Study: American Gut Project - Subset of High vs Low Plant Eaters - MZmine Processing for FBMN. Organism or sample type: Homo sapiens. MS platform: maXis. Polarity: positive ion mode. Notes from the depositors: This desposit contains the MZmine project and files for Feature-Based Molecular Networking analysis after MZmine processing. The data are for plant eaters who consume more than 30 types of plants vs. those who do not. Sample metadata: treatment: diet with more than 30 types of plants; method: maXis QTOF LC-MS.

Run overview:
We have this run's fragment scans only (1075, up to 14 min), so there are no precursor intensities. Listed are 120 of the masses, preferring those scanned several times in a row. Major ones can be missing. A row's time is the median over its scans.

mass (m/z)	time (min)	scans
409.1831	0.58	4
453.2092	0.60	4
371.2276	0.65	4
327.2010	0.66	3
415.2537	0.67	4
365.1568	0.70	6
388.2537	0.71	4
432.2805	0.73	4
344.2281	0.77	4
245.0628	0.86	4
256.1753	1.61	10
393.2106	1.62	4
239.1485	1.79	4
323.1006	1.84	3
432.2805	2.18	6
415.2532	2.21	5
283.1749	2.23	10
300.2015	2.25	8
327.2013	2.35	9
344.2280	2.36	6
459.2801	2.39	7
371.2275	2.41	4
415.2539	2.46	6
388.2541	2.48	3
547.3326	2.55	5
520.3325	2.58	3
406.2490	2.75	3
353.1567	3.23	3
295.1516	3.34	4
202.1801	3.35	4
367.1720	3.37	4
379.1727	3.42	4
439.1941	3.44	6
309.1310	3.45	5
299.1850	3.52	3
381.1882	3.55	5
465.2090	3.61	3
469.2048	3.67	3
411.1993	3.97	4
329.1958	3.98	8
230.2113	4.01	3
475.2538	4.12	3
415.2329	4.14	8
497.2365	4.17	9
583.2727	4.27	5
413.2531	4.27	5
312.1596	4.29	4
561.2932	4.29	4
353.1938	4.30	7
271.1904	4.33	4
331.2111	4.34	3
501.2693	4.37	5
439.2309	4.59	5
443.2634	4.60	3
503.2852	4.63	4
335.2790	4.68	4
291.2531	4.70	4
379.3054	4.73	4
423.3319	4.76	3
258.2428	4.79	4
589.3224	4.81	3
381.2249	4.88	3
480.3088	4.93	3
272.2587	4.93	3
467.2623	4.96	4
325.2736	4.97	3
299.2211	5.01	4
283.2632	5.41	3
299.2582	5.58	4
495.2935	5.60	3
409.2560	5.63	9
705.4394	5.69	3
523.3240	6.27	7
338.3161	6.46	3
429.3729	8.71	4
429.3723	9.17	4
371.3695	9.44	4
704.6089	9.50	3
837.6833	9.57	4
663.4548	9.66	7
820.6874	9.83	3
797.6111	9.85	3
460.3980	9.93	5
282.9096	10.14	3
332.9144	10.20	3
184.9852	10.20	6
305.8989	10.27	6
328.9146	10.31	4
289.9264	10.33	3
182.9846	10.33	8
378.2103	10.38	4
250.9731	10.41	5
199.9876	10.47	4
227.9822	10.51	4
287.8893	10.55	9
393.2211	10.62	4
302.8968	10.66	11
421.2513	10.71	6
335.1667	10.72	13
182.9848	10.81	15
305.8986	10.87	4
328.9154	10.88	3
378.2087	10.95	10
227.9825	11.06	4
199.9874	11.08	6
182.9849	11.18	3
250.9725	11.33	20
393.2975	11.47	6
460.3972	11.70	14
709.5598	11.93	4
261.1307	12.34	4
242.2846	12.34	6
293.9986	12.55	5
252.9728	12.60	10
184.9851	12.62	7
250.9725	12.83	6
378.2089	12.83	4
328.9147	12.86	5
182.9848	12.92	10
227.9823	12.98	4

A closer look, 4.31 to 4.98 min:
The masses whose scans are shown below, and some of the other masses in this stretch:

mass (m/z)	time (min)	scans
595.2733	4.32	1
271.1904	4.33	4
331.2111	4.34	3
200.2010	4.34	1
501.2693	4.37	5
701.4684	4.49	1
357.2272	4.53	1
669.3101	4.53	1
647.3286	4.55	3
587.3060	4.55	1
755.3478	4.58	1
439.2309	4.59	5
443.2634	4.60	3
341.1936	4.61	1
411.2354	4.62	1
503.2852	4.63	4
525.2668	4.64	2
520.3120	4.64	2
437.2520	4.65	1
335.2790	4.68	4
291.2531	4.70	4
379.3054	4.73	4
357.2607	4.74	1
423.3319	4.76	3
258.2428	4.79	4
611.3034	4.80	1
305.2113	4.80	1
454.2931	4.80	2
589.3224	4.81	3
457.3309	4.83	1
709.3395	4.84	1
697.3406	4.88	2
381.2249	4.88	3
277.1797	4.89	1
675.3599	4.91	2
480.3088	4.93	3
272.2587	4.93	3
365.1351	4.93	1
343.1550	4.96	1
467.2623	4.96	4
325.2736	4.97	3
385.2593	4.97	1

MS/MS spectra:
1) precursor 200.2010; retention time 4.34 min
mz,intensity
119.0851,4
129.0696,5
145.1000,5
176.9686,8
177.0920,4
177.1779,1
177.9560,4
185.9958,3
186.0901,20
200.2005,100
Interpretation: Ion formula probably C12H26NO+.

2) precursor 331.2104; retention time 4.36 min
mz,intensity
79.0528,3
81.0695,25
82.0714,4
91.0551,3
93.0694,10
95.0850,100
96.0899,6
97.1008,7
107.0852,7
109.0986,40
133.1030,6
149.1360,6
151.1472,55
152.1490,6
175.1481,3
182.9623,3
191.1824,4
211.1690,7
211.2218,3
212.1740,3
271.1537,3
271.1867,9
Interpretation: Ion formula probably C17H31O6+.
Peaks:
m/z 211.1690 C13H23O2+
m/z 151.1472 C11H19+
m/z 107.0852 C8H11+
m/z 97.1008 C7H13+
m/z 95.0850 C7H11+
m/z 93.0694 C7H9+
m/z 81.0695 C6H9+

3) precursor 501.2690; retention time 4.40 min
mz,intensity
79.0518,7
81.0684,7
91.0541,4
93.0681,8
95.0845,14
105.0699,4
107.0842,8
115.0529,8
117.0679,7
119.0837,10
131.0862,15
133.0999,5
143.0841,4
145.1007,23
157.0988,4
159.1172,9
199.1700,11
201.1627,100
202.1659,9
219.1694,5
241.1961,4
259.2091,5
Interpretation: By mass alone: 145.1007 C11H13+, 133.0999 C10H13+, 115.0529 C9H7+, 107.0842 C8H11+, 95.0845 C7H11+.

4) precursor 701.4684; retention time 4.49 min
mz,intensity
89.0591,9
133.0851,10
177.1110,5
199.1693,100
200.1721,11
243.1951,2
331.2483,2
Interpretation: Tentatively CCCCCCCCCC(=O)OCCOCCOCCOCCOCCOCCOCCOCCOCCOCCOCCOCCO or a related isomer (C34H68O14, [M+H]+).
Peaks:
m/z 199.1693 C12H23O2+
m/z 177.1110 C8H17O4+
m/z 133.0851 C6H13O3+
m/z 89.0591 C4H9O2+
Ranked candidates for C34H68O14 [M+H]+:
CCCCCCCCCC(=O)OCCOCCOCCOCCOCCOCCOCCOCCOCCOCCOCCOCCO, p=0.44
something else, p=0.56

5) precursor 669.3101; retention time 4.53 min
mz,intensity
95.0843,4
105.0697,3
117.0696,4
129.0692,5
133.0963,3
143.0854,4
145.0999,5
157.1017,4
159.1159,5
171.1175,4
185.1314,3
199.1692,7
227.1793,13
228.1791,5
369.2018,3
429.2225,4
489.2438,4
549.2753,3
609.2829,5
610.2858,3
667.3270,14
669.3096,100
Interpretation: Ion formula probably C31H50NaO14+. This scan alone may not settle the call.
Peaks:
m/z 669.3096 C31H50NaO14+ precursor
m/z 609.2829 C29H46NaO12+ (loss of C2H4O2)
m/z 489.2438 C25H38NaO8+
m/z 429.2225 C23H34NaO6+
m/z 369.2018 C21H30NaO4+
m/z 227.1793 C17H23+
m/z 199.1692 C12H23O2+
m/z 185.1314 C14H17+
m/z 159.1159 C12H15+
m/z 145.0999 C11H13+
m/z 143.0854 C11H11+
m/z 129.0692 C10H9+
m/z 117.0696 C9H9+
m/z 105.0697 C8H9+
m/z 95.0843 C7H11+

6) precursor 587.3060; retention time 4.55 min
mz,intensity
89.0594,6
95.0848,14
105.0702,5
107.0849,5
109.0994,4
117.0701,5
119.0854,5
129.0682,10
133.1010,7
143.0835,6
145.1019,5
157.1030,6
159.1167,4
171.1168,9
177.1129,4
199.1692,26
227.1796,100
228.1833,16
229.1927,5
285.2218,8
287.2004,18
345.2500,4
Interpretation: By mass alone: 171.1168 C13H15+, 133.1010 C10H13+, 119.0854 C9H11+, 117.0701 C9H9+, 107.0849 C8H11+, 95.0848 C7H11+, 89.0594 C4H9O2+.

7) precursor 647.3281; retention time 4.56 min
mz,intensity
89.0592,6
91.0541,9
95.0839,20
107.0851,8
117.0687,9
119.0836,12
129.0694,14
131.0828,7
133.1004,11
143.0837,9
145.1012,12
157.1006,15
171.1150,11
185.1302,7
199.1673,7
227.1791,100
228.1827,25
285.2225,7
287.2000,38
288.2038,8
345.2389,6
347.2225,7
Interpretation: By mass alone: 157.1006 C12H13+, 145.1012 C11H13+, 133.1004 C10H13+, 129.0694 C10H9+, 117.0687 C9H9+, 107.0851 C8H11+, 91.0541 C7H7+, 89.0592 C4H9O2+.

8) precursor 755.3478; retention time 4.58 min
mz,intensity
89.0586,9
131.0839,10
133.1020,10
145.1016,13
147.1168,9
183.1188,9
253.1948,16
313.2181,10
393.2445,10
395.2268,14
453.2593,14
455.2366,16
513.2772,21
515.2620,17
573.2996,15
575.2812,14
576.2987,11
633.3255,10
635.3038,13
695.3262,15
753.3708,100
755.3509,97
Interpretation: Precursor loses C2H4O2 to 695.3262, C6H12O6 to 575.2812. By mass alone: 147.1168 C11H15+, 131.0839 C10H11+, 89.0586 C4H9O2+.

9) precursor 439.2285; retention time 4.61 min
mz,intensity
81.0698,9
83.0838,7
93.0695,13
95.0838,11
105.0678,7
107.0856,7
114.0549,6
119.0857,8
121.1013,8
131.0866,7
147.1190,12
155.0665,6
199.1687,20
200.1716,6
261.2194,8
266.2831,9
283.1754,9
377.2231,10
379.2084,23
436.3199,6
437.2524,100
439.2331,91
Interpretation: By mass alone: 121.1013 C9H13+, 119.0857 C9H11+, 114.0549 C5H8NO2+, 107.0856 C8H11+, 93.0695 C7H9+, 81.0698 C6H9+.

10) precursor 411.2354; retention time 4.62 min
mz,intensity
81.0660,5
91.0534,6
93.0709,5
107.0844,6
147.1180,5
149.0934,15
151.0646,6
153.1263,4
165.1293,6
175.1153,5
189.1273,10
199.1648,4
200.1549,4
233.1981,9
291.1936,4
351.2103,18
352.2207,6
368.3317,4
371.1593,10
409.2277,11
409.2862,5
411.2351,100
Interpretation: By mass alone: 107.0844 C8H11+, 91.0534 C7H7+. Often a marker: 91.0534 (benzyl or tropylium); isomers are possible.

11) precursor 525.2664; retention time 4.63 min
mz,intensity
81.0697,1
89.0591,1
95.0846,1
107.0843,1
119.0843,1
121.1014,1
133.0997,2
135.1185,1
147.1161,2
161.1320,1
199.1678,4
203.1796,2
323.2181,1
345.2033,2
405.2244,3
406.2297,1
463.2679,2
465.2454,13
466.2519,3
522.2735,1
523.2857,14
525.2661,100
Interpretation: Ion C25H42NaO10+, likely [M+Na]+ of C25H42O10; structure open. This ion alone may not settle the call.
Peaks:
m/z 525.2661 C25H42NaO10+ precursor
m/z 345.2033 C19H30NaO4+
m/z 199.1678 C12H23O2+
m/z 161.1320 C12H17+
m/z 147.1161 C11H15+
m/z 133.0997 C10H13+
m/z 121.1014 C9H13+
m/z 119.0843 C9H11+
m/z 107.0843 C8H11+
m/z 95.0846 C7H11+
m/z 89.0591 C4H9O2+
m/z 81.0697 C6H9+

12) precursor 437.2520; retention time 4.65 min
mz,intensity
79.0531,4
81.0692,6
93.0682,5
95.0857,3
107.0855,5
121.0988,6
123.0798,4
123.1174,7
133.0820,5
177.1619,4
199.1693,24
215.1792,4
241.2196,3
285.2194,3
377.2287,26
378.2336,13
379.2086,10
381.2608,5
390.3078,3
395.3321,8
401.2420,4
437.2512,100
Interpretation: Ion formula probably C22H38NaO7+. This scan alone may not settle the call.
Peaks:
m/z 437.2512 C22H38NaO7+ precursor
m/z 377.2287 C20H34NaO5+ (loss of C2H4O2)
m/z 285.2194 C20H29O+
m/z 215.1792 C16H23+
m/z 199.1693 C12H23O2+
m/z 177.1619 C13H21+
m/z 123.0798 C8H11O+
m/z 107.0855 C8H11+
m/z 95.0857 C7H11+
m/z 81.0692 C6H9+
m/z 79.0531 C6H7+

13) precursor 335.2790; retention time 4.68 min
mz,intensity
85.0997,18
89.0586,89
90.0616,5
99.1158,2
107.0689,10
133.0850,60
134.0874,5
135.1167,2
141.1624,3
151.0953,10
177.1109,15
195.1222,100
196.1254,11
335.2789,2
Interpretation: Tentatively 2-[2-[2-(2-decoxyethoxy)ethoxy]ethoxy]ethanol, CCCCCCCCCCOCCOCCOCCOCCO or a related isomer (C18H38O5, [M+H]+). Class: Organooxygen compounds.
Peaks:
m/z 335.2789 C18H39O5+ precursor
m/z 195.1222 C8H19O5+
m/z 151.0953 C6H15O4+
m/z 107.0689 C4H11O3+

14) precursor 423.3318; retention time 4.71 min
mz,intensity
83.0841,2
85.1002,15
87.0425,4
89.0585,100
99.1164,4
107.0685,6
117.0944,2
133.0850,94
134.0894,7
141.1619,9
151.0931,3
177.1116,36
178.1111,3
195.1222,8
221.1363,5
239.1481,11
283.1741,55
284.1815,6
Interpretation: Tentatively CCCCCCCCCCOCCOCCOCCOCCOCCOCCO or a related isomer (C22H46O7, [M+H]+).
Peaks:
m/z 283.1741 C12H27O7+
m/z 239.1481 C10H23O6+
m/z 221.1363 C10H21O5+
m/z 195.1222 C8H19O5+
m/z 177.1116 C8H17O4+
m/z 133.0850 C6H13O3+
m/z 89.0585 C4H9O2+
m/z 85.1002 C6H13+

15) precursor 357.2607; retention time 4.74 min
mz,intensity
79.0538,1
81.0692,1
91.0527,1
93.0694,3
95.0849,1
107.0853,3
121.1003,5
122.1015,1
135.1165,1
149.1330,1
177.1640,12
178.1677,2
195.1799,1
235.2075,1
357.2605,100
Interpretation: Comes out with scan 13, and together they fit one molecule, C18H38O5, as [M+H]+ there and [M+Na]+ here. The ion is then C18H38NaO5+.

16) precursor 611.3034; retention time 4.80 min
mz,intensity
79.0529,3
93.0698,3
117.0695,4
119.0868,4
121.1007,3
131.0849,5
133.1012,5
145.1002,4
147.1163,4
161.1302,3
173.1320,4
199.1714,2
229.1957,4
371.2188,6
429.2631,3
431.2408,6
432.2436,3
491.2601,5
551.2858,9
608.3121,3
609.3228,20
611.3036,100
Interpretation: By mass alone: 173.1320 C13H17+, 147.1163 C11H15+, 145.1002 C11H13+, 133.1012 C10H13+, 131.0849 C10H11+, 121.1007 C9H13+, 117.0695 C9H9+, 93.0698 C7H9+, 79.0529 C6H7+.

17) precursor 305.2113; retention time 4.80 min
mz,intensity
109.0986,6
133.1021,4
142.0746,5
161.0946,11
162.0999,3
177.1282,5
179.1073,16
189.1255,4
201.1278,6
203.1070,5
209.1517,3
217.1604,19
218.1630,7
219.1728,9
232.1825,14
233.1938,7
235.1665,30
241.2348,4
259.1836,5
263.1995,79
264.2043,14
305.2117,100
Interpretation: Precursor loses C2H2O to 263.1995. Candidate ion formulas, none certain: C19H29O3+ 0.50. Assuming C19H29O3+: peaks explained: 263.1995 C17H27O2+, 235.1665 C15H23O2+, 219.1728 C15H23O+, 209.1517 C13H21O2+, 189.1255 C13H17O+, 161.0946 C11H13O+.

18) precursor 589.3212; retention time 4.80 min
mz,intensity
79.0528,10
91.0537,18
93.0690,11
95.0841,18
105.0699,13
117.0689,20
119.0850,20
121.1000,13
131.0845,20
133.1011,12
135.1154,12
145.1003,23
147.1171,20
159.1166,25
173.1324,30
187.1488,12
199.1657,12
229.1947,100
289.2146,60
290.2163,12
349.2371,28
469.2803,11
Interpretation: By mass alone: 173.1324 C13H17+, 159.1166 C12H15+, 145.1003 C11H13+, 135.1154 C10H15+, 133.1011 C10H13+, 131.0845 C10H11+, 121.1000 C9H13+, 119.0850 C9H11+, 117.0689 C9H9+, 105.0699 C8H9+, 95.0841 C7H11+, 93.0690 C7H9+, 91.0537 C7H7+. Often a marker: 91.0537 (benzyl or tropylium); isomers are possible.

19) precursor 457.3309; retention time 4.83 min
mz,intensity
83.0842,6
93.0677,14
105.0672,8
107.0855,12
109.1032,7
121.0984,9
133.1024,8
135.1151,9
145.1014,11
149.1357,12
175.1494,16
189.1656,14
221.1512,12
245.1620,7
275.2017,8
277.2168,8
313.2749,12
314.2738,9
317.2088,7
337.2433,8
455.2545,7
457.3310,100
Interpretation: Ion formula probably C29H45O4+.

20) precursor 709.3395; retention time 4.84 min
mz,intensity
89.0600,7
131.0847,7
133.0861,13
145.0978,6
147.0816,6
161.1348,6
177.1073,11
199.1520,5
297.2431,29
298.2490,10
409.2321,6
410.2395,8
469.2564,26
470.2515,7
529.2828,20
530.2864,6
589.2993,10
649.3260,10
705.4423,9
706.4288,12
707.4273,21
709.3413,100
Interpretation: By mass alone: 133.0861 C6H13O3+, 131.0847 C10H11+, 89.0600 C4H9O2+. Often a marker: 133.0861 (polyethylene glycol unit), 89.0600 (polyethylene glycol unit); isomers are possible.

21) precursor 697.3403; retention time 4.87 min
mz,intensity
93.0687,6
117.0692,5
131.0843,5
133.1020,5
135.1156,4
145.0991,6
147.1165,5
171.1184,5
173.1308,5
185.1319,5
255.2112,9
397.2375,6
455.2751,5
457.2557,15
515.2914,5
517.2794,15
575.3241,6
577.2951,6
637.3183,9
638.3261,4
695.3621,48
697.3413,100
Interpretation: Precursor loses C2H4O2 to 637.3183. By mass alone: 173.1308 C13H17+, 147.1165 C11H15+, 135.1156 C10H15+, 131.0843 C10H11+, 117.0692 C9H9+, 93.0687 C7H9+.

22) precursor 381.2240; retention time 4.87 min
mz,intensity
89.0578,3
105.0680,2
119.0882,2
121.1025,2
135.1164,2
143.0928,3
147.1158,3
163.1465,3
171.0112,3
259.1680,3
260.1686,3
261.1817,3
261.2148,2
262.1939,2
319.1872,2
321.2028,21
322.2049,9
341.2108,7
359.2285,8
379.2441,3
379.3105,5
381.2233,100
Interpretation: Ion formula probably C19H34NaO6+.

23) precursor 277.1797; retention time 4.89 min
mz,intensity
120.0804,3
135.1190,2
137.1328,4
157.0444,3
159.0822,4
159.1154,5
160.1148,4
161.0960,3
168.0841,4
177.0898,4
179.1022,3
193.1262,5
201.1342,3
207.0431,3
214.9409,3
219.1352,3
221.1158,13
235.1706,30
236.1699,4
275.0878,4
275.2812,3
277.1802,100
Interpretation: Precursor loses C4H8 to 221.1158. By mass alone: 159.1154 C12H15+.

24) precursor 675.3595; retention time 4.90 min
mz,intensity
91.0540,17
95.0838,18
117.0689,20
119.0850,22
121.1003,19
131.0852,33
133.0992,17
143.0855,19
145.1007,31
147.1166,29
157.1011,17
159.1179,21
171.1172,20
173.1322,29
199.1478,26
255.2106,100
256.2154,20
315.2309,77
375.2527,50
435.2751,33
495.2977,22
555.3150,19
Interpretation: By mass alone: 173.1322 C13H17+, 157.1011 C12H13+, 147.1166 C11H15+, 145.1007 C11H13+, 143.0855 C11H11+, 131.0852 C10H11+, 121.1003 C9H13+, 119.0850 C9H11+, 117.0689 C9H9+, 91.0540 C7H7+. Often a marker: 91.0540 (benzyl or tropylium); isomers are possible.

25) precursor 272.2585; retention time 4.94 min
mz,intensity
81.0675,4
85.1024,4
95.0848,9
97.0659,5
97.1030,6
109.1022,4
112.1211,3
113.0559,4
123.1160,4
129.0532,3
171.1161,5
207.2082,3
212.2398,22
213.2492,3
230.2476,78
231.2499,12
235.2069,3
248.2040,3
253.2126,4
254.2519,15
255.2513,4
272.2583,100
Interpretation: Ion C16H34NO2+, likely [M+H]+ of C16H33NO2; structure open. This scan alone may not settle the call.
Peaks:
m/z 272.2583 C16H34NO2+ precursor
m/z 230.2476 C14H32NO+ (loss of C2H2O)
m/z 123.1160 C9H15+
m/z 95.0848 C7H11+
Ranked candidates for C16H33NO2 [M+H]+:
N-dodecyl-N-(2-hydroxyethyl)acetamide, CCCCCCCCCCCCN(CCO)C(C)=O, p=0.18
something else, p=0.82

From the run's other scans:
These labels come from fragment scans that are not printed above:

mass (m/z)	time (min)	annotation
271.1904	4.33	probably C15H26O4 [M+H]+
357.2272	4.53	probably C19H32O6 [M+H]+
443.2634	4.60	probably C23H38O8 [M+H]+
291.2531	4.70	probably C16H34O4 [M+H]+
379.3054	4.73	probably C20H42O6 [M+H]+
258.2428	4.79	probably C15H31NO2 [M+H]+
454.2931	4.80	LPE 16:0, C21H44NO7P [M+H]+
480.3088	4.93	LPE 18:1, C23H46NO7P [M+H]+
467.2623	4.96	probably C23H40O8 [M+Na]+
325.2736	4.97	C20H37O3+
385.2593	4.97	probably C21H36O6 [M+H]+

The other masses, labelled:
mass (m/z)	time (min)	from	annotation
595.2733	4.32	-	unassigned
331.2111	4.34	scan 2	tentatively C17H31O6+
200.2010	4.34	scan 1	tentatively C12H26NO+
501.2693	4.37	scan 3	unassigned
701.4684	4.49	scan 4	tentatively CCCCCCCCCC(=O)OCCOCCOCCOCCOCCOCCOCCOCCOCCOCCOCCOCCO or an isomer, C34H68O14 [M+H]+, usually a lab contaminant
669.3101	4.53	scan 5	tentatively C31H50NaO14+
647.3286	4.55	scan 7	unassigned
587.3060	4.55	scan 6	unassigned
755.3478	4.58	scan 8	unassigned
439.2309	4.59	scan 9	unassigned
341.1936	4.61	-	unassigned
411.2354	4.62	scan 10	unassigned
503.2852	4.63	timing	probably [M+H]+ of the molecule that gives 525.2668 (C25H42O10)
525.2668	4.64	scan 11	probably C25H42O10 [M+Na]+
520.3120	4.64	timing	probably [M+NH4]+ of the molecule that gives 525.2668 (C25H42O10)
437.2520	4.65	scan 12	tentatively C22H38NaO7+
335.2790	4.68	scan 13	tentatively 2-[2-[2-(2-decoxyethoxy)ethoxy]ethoxy]ethanol or an isomer, C18H38O5 [M+H]+, usually a lab contaminant
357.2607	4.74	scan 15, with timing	probably [M+Na]+ of the molecule that gives 335.2790 (C18H38O5), usually a lab contaminant
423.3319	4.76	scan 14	tentatively CCCCCCCCCCOCCOCCOCCOCCOCCOCCO or an isomer, C22H46O7 [M+H]+, usually a lab contaminant
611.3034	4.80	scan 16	unassigned
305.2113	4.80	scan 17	unassigned
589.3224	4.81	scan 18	unassigned
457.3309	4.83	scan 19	tentatively C29H45O4+
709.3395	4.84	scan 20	unassigned
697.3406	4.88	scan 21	unassigned
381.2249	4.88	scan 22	tentatively C19H34NaO6+
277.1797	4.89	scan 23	unassigned
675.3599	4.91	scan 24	unassigned
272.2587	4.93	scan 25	probably C16H33NO2 [M+H]+
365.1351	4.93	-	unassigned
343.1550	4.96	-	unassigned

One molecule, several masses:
- At 4.64 min, 3 masses probably come from one molecule, C25H42O10: 525.2668 [M+Na]+, 503.2852 [M+H]+ and 520.3120 [M+NH4]+.
- At 4.68 min, 2 masses probably come from one molecule, tentatively 2-[2-[2-(2-decoxyethoxy)ethoxy]ethoxy]ethanol or an isomer (C18H38O5), usually a lab contaminant: 335.2790 [M+H]+ and 357.2607 [M+Na]+.